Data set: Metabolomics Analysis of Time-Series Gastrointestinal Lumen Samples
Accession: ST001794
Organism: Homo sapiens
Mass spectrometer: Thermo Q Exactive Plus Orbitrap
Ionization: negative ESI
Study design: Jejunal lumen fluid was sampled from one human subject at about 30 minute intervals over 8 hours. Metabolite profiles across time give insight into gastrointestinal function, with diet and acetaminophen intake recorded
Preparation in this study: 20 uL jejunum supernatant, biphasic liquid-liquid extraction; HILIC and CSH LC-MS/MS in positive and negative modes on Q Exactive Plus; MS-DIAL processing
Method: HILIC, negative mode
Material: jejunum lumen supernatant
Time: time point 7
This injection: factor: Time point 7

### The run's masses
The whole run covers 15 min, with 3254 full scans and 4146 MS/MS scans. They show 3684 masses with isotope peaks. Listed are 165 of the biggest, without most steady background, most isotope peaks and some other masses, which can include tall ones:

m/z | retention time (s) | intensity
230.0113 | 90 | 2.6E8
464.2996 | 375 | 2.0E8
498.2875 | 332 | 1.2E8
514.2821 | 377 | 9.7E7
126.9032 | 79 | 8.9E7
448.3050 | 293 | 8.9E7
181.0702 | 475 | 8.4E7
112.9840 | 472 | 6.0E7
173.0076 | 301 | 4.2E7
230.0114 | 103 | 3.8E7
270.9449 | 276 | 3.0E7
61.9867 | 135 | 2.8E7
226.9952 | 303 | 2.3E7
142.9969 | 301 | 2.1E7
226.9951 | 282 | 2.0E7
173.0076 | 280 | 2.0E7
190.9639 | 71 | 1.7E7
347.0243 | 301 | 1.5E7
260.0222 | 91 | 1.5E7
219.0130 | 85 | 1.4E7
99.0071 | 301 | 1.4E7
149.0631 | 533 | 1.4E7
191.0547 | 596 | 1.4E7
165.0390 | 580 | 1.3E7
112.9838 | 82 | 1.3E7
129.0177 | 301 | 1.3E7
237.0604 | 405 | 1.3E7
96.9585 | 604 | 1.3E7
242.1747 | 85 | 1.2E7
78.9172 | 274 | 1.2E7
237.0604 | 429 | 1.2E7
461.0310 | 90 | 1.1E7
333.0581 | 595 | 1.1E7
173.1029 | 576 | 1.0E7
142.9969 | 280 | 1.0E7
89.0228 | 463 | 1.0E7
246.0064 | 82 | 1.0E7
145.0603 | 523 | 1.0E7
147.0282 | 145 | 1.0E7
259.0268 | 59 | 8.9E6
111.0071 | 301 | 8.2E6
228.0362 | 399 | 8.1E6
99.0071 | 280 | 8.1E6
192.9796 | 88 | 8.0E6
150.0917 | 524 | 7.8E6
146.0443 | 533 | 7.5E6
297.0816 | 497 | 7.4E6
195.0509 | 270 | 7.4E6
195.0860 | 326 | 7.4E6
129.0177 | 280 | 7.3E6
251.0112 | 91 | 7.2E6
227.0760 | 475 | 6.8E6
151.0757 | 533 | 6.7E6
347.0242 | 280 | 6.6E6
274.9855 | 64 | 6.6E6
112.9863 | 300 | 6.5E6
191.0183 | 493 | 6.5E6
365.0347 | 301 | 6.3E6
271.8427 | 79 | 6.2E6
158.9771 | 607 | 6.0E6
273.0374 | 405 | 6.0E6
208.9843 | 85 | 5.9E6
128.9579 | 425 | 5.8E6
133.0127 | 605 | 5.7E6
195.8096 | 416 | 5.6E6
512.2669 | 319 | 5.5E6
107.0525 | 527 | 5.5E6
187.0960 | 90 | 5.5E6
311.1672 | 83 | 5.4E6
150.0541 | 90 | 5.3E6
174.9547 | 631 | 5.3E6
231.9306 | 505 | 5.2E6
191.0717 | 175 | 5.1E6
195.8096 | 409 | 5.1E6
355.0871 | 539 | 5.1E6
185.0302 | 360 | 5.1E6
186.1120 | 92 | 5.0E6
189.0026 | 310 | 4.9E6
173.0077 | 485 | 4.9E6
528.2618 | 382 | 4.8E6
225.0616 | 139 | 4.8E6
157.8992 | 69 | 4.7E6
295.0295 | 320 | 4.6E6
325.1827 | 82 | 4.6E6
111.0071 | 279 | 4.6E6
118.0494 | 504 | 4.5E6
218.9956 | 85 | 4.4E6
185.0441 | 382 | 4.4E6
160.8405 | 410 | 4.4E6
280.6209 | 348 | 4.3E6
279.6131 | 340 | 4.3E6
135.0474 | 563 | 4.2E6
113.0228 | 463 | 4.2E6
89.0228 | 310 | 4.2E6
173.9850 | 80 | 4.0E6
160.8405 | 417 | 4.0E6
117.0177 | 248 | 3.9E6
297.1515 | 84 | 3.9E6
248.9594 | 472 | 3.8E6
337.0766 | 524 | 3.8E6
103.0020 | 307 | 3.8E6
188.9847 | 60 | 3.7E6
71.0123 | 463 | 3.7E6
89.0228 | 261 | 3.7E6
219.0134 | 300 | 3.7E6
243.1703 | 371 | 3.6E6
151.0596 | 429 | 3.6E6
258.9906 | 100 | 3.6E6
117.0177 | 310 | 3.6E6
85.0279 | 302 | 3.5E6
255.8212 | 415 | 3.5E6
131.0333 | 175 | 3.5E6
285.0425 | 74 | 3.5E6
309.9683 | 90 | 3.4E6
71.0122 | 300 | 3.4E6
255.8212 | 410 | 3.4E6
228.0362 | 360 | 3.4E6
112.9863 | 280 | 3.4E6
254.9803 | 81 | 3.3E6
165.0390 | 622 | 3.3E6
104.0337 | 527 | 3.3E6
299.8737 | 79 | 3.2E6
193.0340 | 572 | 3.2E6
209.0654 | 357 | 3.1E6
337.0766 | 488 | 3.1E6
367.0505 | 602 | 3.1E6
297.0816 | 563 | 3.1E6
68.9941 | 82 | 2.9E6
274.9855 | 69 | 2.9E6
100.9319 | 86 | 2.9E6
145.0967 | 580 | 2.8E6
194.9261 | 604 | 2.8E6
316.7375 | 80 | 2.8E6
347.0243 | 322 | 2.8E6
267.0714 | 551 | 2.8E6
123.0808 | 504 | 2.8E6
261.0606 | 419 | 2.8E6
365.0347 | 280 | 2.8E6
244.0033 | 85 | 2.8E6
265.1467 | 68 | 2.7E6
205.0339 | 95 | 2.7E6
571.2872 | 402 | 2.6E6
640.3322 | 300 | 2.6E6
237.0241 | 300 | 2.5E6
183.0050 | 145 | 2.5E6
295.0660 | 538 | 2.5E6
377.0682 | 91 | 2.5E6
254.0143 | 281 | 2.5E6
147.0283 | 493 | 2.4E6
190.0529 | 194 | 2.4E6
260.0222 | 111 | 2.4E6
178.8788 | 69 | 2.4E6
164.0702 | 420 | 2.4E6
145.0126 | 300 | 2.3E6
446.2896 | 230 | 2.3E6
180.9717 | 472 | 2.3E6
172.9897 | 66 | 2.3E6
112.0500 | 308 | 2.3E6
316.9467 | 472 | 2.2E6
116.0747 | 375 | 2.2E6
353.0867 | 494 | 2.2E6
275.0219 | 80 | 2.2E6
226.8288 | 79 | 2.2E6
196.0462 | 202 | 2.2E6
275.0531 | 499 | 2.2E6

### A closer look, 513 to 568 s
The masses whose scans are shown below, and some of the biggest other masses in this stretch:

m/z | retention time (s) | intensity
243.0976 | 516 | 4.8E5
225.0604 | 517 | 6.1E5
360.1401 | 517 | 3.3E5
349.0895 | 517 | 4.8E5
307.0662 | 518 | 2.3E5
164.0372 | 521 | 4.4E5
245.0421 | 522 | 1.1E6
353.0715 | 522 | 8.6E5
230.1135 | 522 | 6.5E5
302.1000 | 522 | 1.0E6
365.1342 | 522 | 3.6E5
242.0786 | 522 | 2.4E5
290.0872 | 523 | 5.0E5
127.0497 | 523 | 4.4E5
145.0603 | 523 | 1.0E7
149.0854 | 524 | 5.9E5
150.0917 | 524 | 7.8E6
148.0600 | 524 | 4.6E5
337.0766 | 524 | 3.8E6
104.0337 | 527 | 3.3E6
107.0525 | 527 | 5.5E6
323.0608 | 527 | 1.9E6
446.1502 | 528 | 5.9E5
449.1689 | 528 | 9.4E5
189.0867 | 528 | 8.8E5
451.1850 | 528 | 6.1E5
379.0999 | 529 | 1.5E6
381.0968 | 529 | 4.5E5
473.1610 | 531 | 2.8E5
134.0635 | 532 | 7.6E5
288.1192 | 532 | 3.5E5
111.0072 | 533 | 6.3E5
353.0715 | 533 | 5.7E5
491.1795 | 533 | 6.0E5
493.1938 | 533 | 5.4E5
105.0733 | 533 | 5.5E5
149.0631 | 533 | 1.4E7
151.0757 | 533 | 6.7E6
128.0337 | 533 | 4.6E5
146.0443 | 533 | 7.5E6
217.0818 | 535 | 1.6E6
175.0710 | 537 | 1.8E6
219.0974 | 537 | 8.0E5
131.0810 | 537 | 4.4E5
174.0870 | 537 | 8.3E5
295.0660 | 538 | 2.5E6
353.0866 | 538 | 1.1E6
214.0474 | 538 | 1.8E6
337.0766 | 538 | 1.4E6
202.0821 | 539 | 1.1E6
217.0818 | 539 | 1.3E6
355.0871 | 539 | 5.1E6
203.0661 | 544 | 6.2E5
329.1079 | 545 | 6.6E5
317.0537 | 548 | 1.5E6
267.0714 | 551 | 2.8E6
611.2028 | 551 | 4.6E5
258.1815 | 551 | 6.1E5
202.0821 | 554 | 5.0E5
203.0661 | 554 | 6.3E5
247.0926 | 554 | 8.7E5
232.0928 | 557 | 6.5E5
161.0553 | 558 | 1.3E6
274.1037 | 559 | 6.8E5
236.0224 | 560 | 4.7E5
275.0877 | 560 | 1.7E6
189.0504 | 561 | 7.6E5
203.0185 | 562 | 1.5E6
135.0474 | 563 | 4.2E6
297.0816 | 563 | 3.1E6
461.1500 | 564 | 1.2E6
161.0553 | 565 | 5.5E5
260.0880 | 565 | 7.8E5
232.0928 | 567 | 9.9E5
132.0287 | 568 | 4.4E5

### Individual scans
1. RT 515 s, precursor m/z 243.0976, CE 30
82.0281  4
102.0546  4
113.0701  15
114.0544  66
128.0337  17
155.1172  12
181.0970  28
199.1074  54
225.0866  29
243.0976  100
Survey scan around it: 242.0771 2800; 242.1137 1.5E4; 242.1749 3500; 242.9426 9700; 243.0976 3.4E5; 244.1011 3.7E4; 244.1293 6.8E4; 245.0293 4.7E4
Tentatively Prolylglutamic acid, O=C(O)CCC(NC(=O)C1CCCN1)C(=O)O or a related isomer (C10H16N2O5, [M-H]-). Class: Carboxylic acids and derivatives.
Peak assignments: 243.0976 C10H15N2O5- (precursor) | 225.0866 C10H13N2O4- loss of H2O | 199.1074 C9H15N2O3- loss of CO2 | 181.0970 C9H13N2O2- loss of CH2O3 | 155.1172 C8H15N2O- loss of C2O4 | 128.0337 C5H6NO3- loss of C5H9NO2 | 114.0544 C5H8NO2- loss of C5H7NO3 | 113.0701 C5H9N2O- loss of C5H6O4 | 102.0546 C4H8NO2- loss of C6H7NO3 | 82.0281 C4H4NO- loss of C6H11NO4

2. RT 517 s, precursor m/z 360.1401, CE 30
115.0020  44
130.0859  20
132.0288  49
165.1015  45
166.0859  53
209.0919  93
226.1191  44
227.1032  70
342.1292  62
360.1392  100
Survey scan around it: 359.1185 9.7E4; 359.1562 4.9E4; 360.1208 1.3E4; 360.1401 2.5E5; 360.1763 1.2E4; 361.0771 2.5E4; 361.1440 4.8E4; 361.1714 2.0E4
C14H22N3O8-; most likely C14H23N3O8 as [M-H]-. No structure assigned.
Peak assignments: 360.1392 C14H22N3O8- (precursor) | 342.1292 C14H20N3O7- loss of H2O | 227.1032 C10H15N2O4- loss of C4H7NO4 | 226.1191 C10H16N3O3- loss of C4H6O5 | 209.0919 C10H13N2O3- loss of C4H9NO5 | 166.0859 C9H12NO2- loss of C5H10N2O6 | 165.1015 C9H13N2O- loss of C5H9NO7 | 132.0288 C4H6NO4- | 130.0859 C6H12NO2- | 115.0020 C4H3O4-

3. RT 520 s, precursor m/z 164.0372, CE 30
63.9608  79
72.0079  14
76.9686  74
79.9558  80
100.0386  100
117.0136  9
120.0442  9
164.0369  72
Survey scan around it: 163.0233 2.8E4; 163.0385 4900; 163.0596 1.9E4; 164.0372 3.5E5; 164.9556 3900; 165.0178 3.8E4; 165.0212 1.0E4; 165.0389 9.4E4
C5H11NO3S, seen as [M-H]-. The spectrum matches Methionine sulfoxide, CS(=O)CCC(N)C(=O)O (MSI level 2).
Peak assignments: 164.0369 C5H10NO3S- (precursor) | 100.0386 C4H6NO2- (piece *CCC(N)C(=O)O) | 76.9686 CHO2S- loss of C4H9NO | 72.0079 C2H2NO2- loss of C3H8OS

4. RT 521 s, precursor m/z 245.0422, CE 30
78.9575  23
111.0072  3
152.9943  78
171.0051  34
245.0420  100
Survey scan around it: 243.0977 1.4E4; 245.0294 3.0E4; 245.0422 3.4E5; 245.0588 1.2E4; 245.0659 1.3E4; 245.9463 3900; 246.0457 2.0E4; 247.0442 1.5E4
Composition C6H14O8P-; not identified further.
Peak assignments: 245.0420 C6H14O8P- (precursor) | 171.0051 C3H8O6P- loss of C3H6O2 | 152.9943 C3H6O5P- loss of C3H8O3 | 78.9575 O3P- loss of C6H14O5

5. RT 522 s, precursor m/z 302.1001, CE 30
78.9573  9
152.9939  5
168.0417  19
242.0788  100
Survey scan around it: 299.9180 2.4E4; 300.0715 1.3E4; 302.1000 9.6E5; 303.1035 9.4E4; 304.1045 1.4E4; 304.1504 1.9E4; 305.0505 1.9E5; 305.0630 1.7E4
Composition C9H21NO8P-; not identified further. Class: Organic phosphoric acids and derivatives.
Ranked candidates: Glycero-3-phosphocholine, C[N+](C)(C)CCOP(=O)([O-])OCC(O)CO as [M+HCOO]- 28% | CN(C)CCOP(=O)(O)OCC(O)CO as [M+CH3COO]- 9% | beta-glycerylphosphocholine, C[N+](C)(C)CCOP(=O)([O-])OC(CO)CO as [M+HCOO]- 5% | none of these 58%
Peak assignments: 242.0788 C7H17NO6P- loss of C2H4O2 | 168.0417 C4H11NO4P- loss of C5H10O4 | 152.9939 C3H6O5P- loss of C6H15NO3 | 78.9573 O3P-

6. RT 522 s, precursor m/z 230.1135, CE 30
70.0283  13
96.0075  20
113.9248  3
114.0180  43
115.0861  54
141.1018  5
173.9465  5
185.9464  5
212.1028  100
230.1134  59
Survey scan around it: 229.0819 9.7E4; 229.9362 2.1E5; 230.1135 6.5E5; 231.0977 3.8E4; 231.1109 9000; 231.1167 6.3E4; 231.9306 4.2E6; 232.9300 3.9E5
Composition C9H16N3O4-; not identified further. Class: Carboxylic acids and derivatives.
Peak assignments: 230.1134 C9H16N3O4- (precursor) | 212.1028 C9H14N3O3- loss of H2O | 141.1018 C7H13N2O- loss of C2H3NO3 | 115.0861 C5H11N2O- loss of C4H5NO3 | 114.0180 C4H4NO3- loss of C5H12N2O | 96.0075 C4H2NO2- loss of C5H14N2O2 | 70.0283 C3H4NO- loss of C6H12N2O3

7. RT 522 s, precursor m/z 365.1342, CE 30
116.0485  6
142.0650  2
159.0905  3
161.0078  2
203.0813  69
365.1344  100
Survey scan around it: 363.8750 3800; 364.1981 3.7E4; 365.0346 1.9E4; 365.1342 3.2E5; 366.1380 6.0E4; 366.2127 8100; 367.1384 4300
C17H21N2O7-; most likely C17H22N2O7 as [M-H]-. No structure assigned. Class: Carboxylic acids and derivatives.
Ranked candidates for C17H22N2O7 [M-H]-: 1-beta-D-Glucopyranosyl-L-tryptophan, NC(Cc1cn(C2OC(CO)C(O)C(O)C2O)c2ccccc12)C(=O)O 7% | N-(1-Deoxy-1-fructosyl)tryptophan, O=C(O)C(Cc1c[nH]c2ccccc12)NCC1(O)OC(CO)C(O)C1O 5% | NC(Cc1c[nH]c2ccccc12)C(=O)OCC1OC(O)C(O)C(O)C1O 5% | NC(Cc1c[nH]c2ccccc12)C(=O)OCC1OC(O)(CO)C(O)C1O 3% | NC(Cc1c[nH]c2ccccc12)C(=O)OC1C(O)OC(CO)C(O)C1O 3% | none of these 77%
Peak assignments: 365.1344 C17H21N2O7- (precursor) | 203.0813 C11H11N2O2- loss of C6H10O5 | 159.0905 C10H11N2- | 116.0485 C8H6N-

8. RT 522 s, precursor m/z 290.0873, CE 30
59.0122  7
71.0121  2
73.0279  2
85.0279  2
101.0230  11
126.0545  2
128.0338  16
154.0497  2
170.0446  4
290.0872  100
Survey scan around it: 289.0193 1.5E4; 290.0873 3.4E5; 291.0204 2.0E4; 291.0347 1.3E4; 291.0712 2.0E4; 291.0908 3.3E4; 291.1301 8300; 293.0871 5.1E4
C11H16NO8-; most likely C11H17NO8 as [M-H]-. No structure assigned.
Ranked candidates for C11H17NO8 [M-H]-: O=C(O)C1CCC(=O)N1C1OC(CO)C(O)C(O)C1O (in silico) 12% | N-Fructosyl pyroglutamate, O=C(O)C1CCC(=O)N1CC1(O)OC(CO)C(O)C1O 8% | O=C(O)C1CCC(=O)N1CC1(O)OCC(O)C(O)C1O 6% | O=C(O)C1CCC(=O)N1C1(CO)OC(CO)C(O)C1O 5% | none of these 69%
Peak assignments: 290.0872 C11H16NO8- (precursor) | 170.0446 C7H8NO4- loss of C4H8O4 | 154.0497 C7H8NO3- loss of C4H8O5 | 128.0338 C5H6NO3- loss of C6H10O5 | 126.0545 C6H8NO2- loss of C5H8O6 | 101.0230 C4H5O3- loss of C7H11NO5 | 85.0279 C4H5O2- | 73.0279 C3H5O2- | 71.0121 C3H3O2- | 59.0122 C2H3O2-

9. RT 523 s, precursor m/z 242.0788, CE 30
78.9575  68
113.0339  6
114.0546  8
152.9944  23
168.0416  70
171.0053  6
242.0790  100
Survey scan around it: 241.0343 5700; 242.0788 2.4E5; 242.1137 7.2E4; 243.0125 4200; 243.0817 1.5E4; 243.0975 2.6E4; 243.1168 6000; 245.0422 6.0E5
Appears at about the same time as scan 5, which has this ion among its fragments, so it may be a piece formed before the scan. From this scan alone: Composition C7H17NO6P-; not identified further.
Peak assignments: 242.0790 C7H17NO6P- (precursor) | 171.0053 C3H8O6P- loss of C4H9N | 168.0416 C4H11NO4P- loss of C3H6O2 | 152.9944 C3H6O5P- loss of C4H11NO | 114.0546 C5H8NO2- | 78.9575 O3P- loss of C7H17NO3

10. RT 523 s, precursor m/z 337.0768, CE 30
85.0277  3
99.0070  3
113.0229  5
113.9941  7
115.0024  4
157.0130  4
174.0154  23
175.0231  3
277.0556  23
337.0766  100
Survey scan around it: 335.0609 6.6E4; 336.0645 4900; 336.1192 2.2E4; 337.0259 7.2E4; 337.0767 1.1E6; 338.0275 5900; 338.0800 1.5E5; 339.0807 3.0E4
Level 3: C12H18O11 | [M-H]- | ascorbyl glucoside or isomer | O=C1OC(C(O)CO)C(O)=C1OC1OC(CO)C(O)C(O)C1O.
Peak assignments: 337.0766 C12H17O11- (precursor) | 277.0556 C10H13O9- loss of C2H4O2 | 157.0130 C6H5O5- loss of C6H12O6 | 115.0024 C4H3O4- | 113.0229 C5H5O3- | 99.0070 C4H3O3- | 85.0277 C4H5O2-

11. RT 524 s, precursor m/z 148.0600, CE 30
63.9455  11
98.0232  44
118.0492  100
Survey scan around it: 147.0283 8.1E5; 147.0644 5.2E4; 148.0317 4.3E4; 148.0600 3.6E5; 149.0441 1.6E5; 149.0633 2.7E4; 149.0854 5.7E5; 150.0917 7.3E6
C5H10NO4-; most likely C5H11NO4 as [M-H]-. No structure assigned.
Peak assignments: 118.0492 C4H8NO3- loss of CH2O | 98.0232 C4H4NO2-

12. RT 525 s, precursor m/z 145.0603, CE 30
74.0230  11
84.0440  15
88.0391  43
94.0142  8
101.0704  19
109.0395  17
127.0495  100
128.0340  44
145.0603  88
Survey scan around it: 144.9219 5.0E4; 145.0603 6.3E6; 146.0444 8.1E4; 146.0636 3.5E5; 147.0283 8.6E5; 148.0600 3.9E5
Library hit: Glutamine; C5H10N2O3; [M-H]-; NC(=O)CCC(N)C(=O)O. Compound class: Organic acids and derivatives > Carboxylic acids and derivatives.
Peak assignments: 145.0603 C5H9N2O3- (precursor) | 128.0340 C5H6NO3- loss of NH3 | 127.0495 C5H7N2O2- loss of H2O | 109.0395 C5H5N2O- loss of 2 H2O | 101.0704 C4H9N2O- loss of CO2 | 84.0440 C4H6NO- loss of CH3NO2 | 74.0230 C2H4NO2- glycinate

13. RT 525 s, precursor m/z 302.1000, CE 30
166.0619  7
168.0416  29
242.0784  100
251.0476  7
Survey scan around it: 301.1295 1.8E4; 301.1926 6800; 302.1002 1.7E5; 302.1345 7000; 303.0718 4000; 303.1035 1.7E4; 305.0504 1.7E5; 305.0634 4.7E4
Tentatively Glycero-3-phosphocholine, C[N+](C)(C)CCOP(=O)([O-])OCC(O)CO (C8H20NO6P, [M+HCOO]-). This scan alone may not settle the call.
Ranked candidates for C8H20NO6P [M+HCOO]-: Glycero-3-phosphocholine, C[N+](C)(C)CCOP(=O)([O-])OCC(O)CO 69% | none of these 31%
Peak assignments: 242.0784 C7H17NO6P- loss of C2H4O2 | 168.0416 C4H11NO4P- loss of C5H10O4 | 166.0619 C5H13NO3P- loss of C4H8O5

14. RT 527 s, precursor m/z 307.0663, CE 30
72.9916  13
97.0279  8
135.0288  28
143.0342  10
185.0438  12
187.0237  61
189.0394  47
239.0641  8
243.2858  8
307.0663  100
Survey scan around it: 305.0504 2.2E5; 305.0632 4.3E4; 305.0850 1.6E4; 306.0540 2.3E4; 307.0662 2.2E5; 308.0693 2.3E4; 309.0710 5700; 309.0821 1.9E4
Composition C11H15O10-; not identified further. This ion alone may not settle the call.
Peak assignments: 307.0663 C11H15O10- (precursor) | 189.0394 C7H9O6- loss of C4H6O4 | 187.0237 C7H7O6- loss of C4H8O4 | 185.0438 C8H9O5- loss of C3H6O5 | 143.0342 C6H7O4- loss of C5H8O6 | 135.0288 C4H7O5- loss of C7H8O5 | 97.0279 C5H5O2- | 72.9916 C2HO3-

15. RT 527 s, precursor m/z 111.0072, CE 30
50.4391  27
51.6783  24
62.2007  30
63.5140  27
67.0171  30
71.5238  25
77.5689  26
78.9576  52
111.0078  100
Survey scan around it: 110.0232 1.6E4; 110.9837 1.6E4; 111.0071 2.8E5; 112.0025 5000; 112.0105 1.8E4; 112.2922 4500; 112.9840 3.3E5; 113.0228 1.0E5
Composition C5H3O3-; not identified further. Possibly formed in the source. Some main peaks are unassigned, so the spectrum may be mixed.

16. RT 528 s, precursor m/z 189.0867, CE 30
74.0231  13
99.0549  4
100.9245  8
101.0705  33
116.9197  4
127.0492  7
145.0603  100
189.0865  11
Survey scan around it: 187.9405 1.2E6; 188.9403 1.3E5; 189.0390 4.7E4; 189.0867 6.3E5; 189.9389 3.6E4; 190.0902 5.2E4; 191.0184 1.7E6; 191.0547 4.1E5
Composition C7H13N2O4-; not identified further. Class: Carboxylic acids and derivatives.
Peak assignments: 189.0865 C7H13N2O4- (precursor) | 145.0603 C5H9N2O3- loss of C2H4O | 127.0492 C5H7N2O2- loss of C2H6O2 | 101.0705 C4H9N2O- loss of C3H4O3 | 99.0549 C4H7N2O- loss of C3H6O3 | 74.0231 C2H4NO2- loss of C5H9NO2

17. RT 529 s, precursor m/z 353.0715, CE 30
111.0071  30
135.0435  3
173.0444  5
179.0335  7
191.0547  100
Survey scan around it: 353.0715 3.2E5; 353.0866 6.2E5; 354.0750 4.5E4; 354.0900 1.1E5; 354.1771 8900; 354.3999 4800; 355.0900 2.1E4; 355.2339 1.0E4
Best ion formula, uncertain: C12H17O12-. The spectrum may be mixed.
Peak assignments: 191.0547 C7H11O6- loss of C5H6O6 | 179.0335 C9H7O4- | 173.0444 C7H9O5- loss of C5H8O7 | 111.0071 C5H3O3-

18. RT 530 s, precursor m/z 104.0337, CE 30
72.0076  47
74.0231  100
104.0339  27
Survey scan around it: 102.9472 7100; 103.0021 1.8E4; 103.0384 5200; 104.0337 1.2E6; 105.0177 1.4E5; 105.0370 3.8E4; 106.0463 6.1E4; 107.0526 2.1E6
Best ion formula, uncertain: C3H6NO3-.
Ranked candidates for C3H7NO3 [M-H]-: SERINE, NC(CO)C(=O)O 48% | none of these 52%
Peak assignments: 104.0339 C3H6NO3- (precursor) | 74.0231 C2H4NO2- loss of CH2O | 72.0076 C2H2NO2- loss of CH4O

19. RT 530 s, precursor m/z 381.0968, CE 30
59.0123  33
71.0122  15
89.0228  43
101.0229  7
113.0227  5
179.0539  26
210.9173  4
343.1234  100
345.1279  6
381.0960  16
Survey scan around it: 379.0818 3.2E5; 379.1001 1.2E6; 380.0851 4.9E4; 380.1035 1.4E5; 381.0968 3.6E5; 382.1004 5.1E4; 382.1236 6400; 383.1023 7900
Best ion formula, uncertain: C12H22NaO12-. This ion alone may not settle the call.
Peak assignments: 381.0960 C12H22NaO12- (precursor) | 179.0539 C6H11O6- | 89.0228 C3H5O3- | 59.0123 C2H3O2-

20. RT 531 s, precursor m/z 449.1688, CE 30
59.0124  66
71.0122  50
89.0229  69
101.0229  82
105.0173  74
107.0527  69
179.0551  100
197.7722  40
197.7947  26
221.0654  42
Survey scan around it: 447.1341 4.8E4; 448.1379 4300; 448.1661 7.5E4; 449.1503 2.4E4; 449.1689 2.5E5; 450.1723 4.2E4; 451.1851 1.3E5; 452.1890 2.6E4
Ranked ion formulas (unconfirmed): C16H33O12S-, score 0.35. Small ions: 105.0173 C3H5O4-, 89.0229 C3H5O3-, 71.0122 C3H3O2-, 59.0124 C2H3O2-. Possible markers: 89.0229 (lactate).

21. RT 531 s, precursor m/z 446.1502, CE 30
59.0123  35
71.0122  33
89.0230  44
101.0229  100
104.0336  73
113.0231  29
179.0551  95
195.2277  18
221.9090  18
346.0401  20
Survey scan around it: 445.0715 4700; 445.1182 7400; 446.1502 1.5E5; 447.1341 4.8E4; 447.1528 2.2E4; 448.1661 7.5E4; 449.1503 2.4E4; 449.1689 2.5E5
Small ions: 104.0336 C3H6NO3-, 89.0230 C3H5O3-, 71.0122 C3H3O2-, 59.0123 C2H3O2-. Possible markers: 89.0230 (lactate).

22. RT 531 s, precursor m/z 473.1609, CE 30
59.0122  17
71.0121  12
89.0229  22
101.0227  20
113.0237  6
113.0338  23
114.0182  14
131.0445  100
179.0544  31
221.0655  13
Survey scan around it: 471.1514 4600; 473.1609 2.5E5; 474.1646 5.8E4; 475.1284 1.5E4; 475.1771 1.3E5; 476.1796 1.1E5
Small ions: 114.0182 C4H4NO3-, 89.0229 C3H5O3-, 71.0121 C3H3O2-, 59.0122 C2H3O2-. Possible markers: 89.0229 (lactate).

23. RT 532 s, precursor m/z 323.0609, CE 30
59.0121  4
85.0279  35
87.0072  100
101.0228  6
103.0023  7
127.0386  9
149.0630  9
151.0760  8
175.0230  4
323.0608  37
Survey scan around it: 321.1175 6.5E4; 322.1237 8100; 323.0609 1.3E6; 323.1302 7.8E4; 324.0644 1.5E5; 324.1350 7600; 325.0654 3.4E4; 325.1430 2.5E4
C11H15O11-; most likely C11H16O11 as [M-H]-. No structure assigned.
Peak assignments: 323.0608 C11H15O11- (precursor) | 175.0230 C6H7O6- loss of C5H8O5 | 127.0386 C6H7O3- loss of C5H8O8 | 103.0023 C3H3O4- | 101.0228 C4H5O3- | 87.0072 C3H3O3- | 85.0279 C4H5O2-

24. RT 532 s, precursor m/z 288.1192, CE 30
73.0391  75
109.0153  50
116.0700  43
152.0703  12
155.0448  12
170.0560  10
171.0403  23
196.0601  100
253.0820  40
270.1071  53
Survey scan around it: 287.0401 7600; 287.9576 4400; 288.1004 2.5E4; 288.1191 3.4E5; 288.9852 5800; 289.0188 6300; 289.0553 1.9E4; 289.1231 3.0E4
Tentatively Asp-Gly-Val, CC(C)C(NC(=O)CNC(=O)C(N)CC(=O)O)C(=O)O or a related isomer (C11H19N3O6, [M-H]-). Class: Polypeptides. This scan alone may not settle the call.
Peak assignments: 270.1071 C11H16N3O5- loss of H2O | 253.0820 C11H13N2O5- loss of H2O + NH3 | 196.0601 C9H10NO4- loss of C2H8N2O2 | 171.0403 C6H7N2O4- loss of C5H11NO2 | 170.0560 C6H8N3O3- loss of C5H10O3 | 155.0448 C6H7N2O3- loss of C5H11NO3 | 152.0703 C8H10NO2- loss of C3H8N2O4 | 116.0700 C5H10NO2- loss of C6H8N2O4 | 73.0391 C2H5N2O-

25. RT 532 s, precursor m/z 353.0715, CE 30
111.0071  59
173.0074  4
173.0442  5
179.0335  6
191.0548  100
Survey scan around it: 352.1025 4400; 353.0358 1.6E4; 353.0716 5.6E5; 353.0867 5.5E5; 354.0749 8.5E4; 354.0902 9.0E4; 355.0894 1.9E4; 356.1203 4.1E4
Best ion formula, uncertain: C12H17O12-. The spectrum may be mixed.
Peak assignments: 191.0548 C7H11O6- loss of C5H6O6 | 179.0335 C9H7O4- | 173.0442 C7H9O5- loss of C5H8O7 | 173.0074 C6H5O6- loss of C6H12O6 | 111.0071 C5H3O3-

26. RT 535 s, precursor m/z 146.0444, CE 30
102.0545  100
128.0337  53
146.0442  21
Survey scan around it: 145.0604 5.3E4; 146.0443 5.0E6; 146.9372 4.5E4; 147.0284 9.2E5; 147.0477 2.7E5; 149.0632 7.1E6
C5H8NO4-; most likely C5H9NO4 as [M-H]-. No structure assigned.
Ranked candidates for C5H9NO4 [M-H]-: glutamic acid, NC(CCC(=O)O)C(=O)O 47% | threo-beta-Methylaspartic acid, CC(C(=O)O)C(N)C(=O)O 12% | 3-Aminopentanedioic acid, NC(CC(=O)O)CC(=O)O 9% | none of these 32%
Peak assignments: 146.0442 C5H8NO4- (precursor) | 128.0337 C5H6NO3- loss of H2O | 102.0545 C4H8NO2- loss of CO2

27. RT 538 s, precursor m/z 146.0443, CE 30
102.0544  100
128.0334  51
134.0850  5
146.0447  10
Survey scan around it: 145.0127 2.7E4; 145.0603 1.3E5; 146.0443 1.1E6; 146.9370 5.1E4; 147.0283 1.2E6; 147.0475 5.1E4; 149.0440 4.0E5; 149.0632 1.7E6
Tentatively glutamic acid, NC(CCC(=O)O)C(=O)O or a related isomer (C5H9NO4, [M-H]-).
Ranked candidates for C5H9NO4 [M-H]-: glutamic acid, NC(CCC(=O)O)C(=O)O 41% | threo-beta-Methylaspartic acid, CC(C(=O)O)C(N)C(=O)O 12% | none of these 47%
Peak assignments: 146.0447 C5H8NO4- (precursor) | 128.0334 C5H6NO3- loss of H2O | 102.0544 C4H8NO2- loss of CO2

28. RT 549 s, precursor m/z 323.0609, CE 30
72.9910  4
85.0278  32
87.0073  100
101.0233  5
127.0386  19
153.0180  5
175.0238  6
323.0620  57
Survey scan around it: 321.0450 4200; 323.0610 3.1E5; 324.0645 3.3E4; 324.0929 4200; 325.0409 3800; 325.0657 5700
C11H15O11-; most likely C11H16O11 as [M-H]-. No structure assigned.
Ranked candidates for C11H16O11 [M-H]-: O=C(O)CC(O)(CC(=O)C(=O)C(O)C(O)C(O)CO)C(=O)O (in silico) 6% | CC(=O)C(=O)OOC(=O)CC1(O)OC(CO)C(O)C(O)C1O 5% | none of these 89%
Peak assignments: 323.0620 C11H15O11- (precursor) | 175.0238 C6H7O6- loss of C5H8O5 | 153.0180 C7H5O4- loss of C4H10O7 | 127.0386 C6H7O3- loss of C5H8O8 | 101.0233 C4H5O3- | 87.0073 C3H3O3- | 85.0278 C4H5O2- | 72.9910 C2HO3-

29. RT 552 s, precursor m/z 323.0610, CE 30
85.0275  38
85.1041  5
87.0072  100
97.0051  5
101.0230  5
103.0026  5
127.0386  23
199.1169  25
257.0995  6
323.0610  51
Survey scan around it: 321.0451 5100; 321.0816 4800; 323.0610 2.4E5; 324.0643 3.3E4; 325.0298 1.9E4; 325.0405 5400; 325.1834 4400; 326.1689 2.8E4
Composition C11H15O11-; not identified further.
Peak assignments: 323.0610 C11H15O11- (precursor) | 127.0386 C6H7O3- loss of C5H8O8 | 103.0026 C3H3O4- | 101.0230 C4H5O3- | 87.0072 C3H3O3- | 85.0275 C4H5O2-

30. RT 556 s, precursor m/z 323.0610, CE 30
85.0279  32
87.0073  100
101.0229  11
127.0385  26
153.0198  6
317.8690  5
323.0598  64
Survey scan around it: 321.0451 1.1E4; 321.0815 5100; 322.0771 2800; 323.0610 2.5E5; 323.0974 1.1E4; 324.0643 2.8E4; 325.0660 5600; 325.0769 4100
C11H15O11-; most likely C11H16O11 as [M-H]-. No structure assigned.
Ranked candidates for C11H16O11 [M-H]-: O=C(O)CC(O)(CC(=O)C(=O)C(O)C(O)C(O)CO)C(=O)O (in silico) 6% | CC(=O)C(=O)OOC(=O)CC1(O)OC(CO)C(O)C(O)C1O 5% | none of these 89%
Peak assignments: 323.0598 C11H15O11- (precursor) | 127.0385 C6H7O3- loss of C5H8O8 | 101.0229 C4H5O3- | 87.0073 C3H3O3- | 85.0279 C4H5O2-

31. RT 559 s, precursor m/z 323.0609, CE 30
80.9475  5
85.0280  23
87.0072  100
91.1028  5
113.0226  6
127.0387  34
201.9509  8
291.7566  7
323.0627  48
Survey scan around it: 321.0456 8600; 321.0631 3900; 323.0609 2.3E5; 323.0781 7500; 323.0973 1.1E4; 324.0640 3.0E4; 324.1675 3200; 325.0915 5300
C11H15O11-; most likely C11H16O11 as [M-H]-. No structure assigned.
Ranked candidates for C11H16O11 [M-H]-: O=C(O)CC(O)(CC(=O)C(=O)C(O)C(O)C(O)CO)C(=O)O (in silico) 6% | CC(=O)C(=O)OOC(=O)CC1(O)OC(CO)C(O)C(O)C1O 5% | none of these 89%
Peak assignments: 127.0387 C6H7O3- loss of C5H8O8 | 113.0226 C5H5O3- | 87.0072 C3H3O3- | 85.0280 C4H5O2-

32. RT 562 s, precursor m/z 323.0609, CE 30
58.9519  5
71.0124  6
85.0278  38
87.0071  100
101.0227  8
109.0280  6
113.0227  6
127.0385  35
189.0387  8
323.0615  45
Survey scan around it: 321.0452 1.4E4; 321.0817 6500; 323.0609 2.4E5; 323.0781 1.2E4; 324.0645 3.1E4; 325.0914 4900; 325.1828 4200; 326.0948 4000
C11H15O11-; most likely C11H16O11 as [M-H]-. No structure assigned.
Ranked candidates for C11H16O11 [M-H]-: O=C(O)CC(O)(CC(=O)C(=O)C(O)C(O)C(O)CO)C(=O)O (in silico) 6% | CC(=O)C(=O)OOC(=O)CC1(O)OC(CO)C(O)C(O)C1O 5% | none of these 89%
Peak assignments: 323.0615 C11H15O11- (precursor) | 189.0387 C7H9O6- loss of C4H6O5 | 127.0385 C6H7O3- loss of C5H8O8 | 113.0227 C5H5O3- | 109.0280 C6H5O2- | 101.0227 C4H5O3- | 87.0071 C3H3O3- | 85.0278 C4H5O2- | 71.0124 C3H3O2-

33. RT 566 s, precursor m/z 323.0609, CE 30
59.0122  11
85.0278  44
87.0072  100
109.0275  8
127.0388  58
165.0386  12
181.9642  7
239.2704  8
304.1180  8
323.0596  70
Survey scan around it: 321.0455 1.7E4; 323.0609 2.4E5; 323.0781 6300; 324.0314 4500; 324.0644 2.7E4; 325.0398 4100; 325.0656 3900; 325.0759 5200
C11H15O11-; most likely C11H16O11 as [M-H]-. No structure assigned. This scan alone may not settle the call.
Ranked candidates for C11H16O11 [M-H]-: O=C(O)CC(O)(CC(=O)C(=O)C(O)C(O)C(O)CO)C(=O)O (in silico) 6% | CC(=O)C(=O)OOC(=O)CC1(O)OC(CO)C(O)C(O)C1O 4% | none of these 90%
Peak assignments: 323.0596 C11H15O11- (precursor) | 165.0386 C5H9O6- loss of C6H6O5 | 127.0388 C6H7O3- loss of C5H8O8 | 109.0275 C6H5O2- | 87.0072 C3H3O3- | 85.0278 C4H5O2- | 59.0122 C2H3O2-

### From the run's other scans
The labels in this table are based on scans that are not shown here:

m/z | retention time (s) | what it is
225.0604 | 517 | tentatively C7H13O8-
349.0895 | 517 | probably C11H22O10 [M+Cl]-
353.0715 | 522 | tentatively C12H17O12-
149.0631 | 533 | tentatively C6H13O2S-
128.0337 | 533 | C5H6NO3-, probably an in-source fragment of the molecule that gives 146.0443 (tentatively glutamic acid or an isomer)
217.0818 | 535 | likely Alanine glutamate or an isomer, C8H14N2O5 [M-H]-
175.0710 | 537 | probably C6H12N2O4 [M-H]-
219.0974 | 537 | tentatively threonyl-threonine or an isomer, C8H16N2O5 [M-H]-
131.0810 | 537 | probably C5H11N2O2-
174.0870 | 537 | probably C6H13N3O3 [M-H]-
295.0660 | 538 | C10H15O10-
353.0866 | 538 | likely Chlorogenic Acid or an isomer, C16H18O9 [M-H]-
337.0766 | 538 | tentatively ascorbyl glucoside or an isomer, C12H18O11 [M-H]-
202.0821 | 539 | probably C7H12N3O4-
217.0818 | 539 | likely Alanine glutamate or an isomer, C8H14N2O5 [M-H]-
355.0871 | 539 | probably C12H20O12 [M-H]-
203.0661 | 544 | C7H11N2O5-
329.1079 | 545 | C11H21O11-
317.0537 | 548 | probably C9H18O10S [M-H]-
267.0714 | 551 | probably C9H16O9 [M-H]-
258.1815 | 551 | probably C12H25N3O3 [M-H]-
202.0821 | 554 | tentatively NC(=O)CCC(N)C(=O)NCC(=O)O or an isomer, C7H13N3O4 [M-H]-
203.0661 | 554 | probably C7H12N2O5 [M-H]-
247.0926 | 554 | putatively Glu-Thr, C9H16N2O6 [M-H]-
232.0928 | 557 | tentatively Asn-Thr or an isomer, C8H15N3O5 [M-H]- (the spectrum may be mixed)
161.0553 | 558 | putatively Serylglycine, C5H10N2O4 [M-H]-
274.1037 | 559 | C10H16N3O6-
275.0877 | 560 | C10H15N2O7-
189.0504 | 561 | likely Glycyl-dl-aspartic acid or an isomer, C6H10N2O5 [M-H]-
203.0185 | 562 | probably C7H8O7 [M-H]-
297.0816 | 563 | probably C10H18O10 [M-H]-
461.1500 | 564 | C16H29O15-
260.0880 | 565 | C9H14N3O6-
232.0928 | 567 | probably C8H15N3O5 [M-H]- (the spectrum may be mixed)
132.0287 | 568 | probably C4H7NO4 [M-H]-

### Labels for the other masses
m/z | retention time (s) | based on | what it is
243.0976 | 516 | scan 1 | tentatively Prolylglutamic acid or an isomer, C10H16N2O5 [M-H]-
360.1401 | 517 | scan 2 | probably C14H23N3O8 [M-H]-
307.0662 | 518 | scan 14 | probably C11H15O10-
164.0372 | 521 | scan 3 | putatively Methionine sulfoxide, C5H11NO3S [M-H]-
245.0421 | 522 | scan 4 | C6H14O8P-
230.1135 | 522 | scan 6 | C9H16N3O4-
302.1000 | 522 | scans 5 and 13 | tentatively Glycero-3-phosphocholine, C8H20NO6P [M+HCOO]-
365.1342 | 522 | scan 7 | probably C17H22N2O7 [M-H]-
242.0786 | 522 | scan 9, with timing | C7H17NO6P-, probably an in-source fragment of the molecule that gives 302.1000 (tentatively Glycero-3-phosphocholine)
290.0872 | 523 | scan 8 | probably C11H17NO8 [M-H]-
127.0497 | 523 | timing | probably [M-H-H2O]- of the molecule that gives 145.0603 (putatively Glutamine)
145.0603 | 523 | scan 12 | putatively Glutamine, C5H10N2O3 [M-H]-
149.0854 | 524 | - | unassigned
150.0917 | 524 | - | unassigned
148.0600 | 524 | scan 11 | probably C5H11NO4 [M-H]-
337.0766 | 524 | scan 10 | tentatively ascorbyl glucoside or an isomer, C12H18O11 [M-H]-
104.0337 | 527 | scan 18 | tentatively C3H6NO3-
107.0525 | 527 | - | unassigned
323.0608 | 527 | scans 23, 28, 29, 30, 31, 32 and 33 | probably C11H16O11 [M-H]-
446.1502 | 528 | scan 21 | unassigned
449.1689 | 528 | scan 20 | unassigned
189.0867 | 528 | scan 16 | C7H13N2O4-
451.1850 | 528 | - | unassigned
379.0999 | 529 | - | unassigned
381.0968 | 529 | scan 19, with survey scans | probably an isotope peak of 379.0999, and not the ion that its scan alone suggests
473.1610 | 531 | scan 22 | unassigned
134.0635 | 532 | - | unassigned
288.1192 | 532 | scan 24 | tentatively Asp-Gly-Val or an isomer, C11H19N3O6 [M-H]-
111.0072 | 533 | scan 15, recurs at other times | probably C5H3O3- (the spectrum may be mixed) (perhaps background, or a peak's tail)
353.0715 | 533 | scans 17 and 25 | tentatively C12H17O12- (the spectrum may be mixed)
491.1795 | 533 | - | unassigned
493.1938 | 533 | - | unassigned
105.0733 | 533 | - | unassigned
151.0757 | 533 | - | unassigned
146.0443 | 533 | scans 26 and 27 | tentatively glutamic acid or an isomer, C5H9NO4 [M-H]-
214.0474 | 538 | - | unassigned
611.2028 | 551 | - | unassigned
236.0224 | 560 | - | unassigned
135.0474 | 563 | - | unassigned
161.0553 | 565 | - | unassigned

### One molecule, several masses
- At 522 s, 2 masses probably come from one molecule, tentatively Glycero-3-phosphocholine (C8H20NO6P): 302.1000 [M+HCOO]- and 242.0786 fragment.
- At 523 s, 2 masses probably come from one molecule, putatively Glutamine (C5H10N2O3): 145.0603 [M-H]- and 127.0497 [M-H-H2O]-.
- At 533 s, 2 masses probably come from one molecule, tentatively glutamic acid or an isomer (C5H9NO4): 146.0443 [M-H]- and 128.0337 fragment.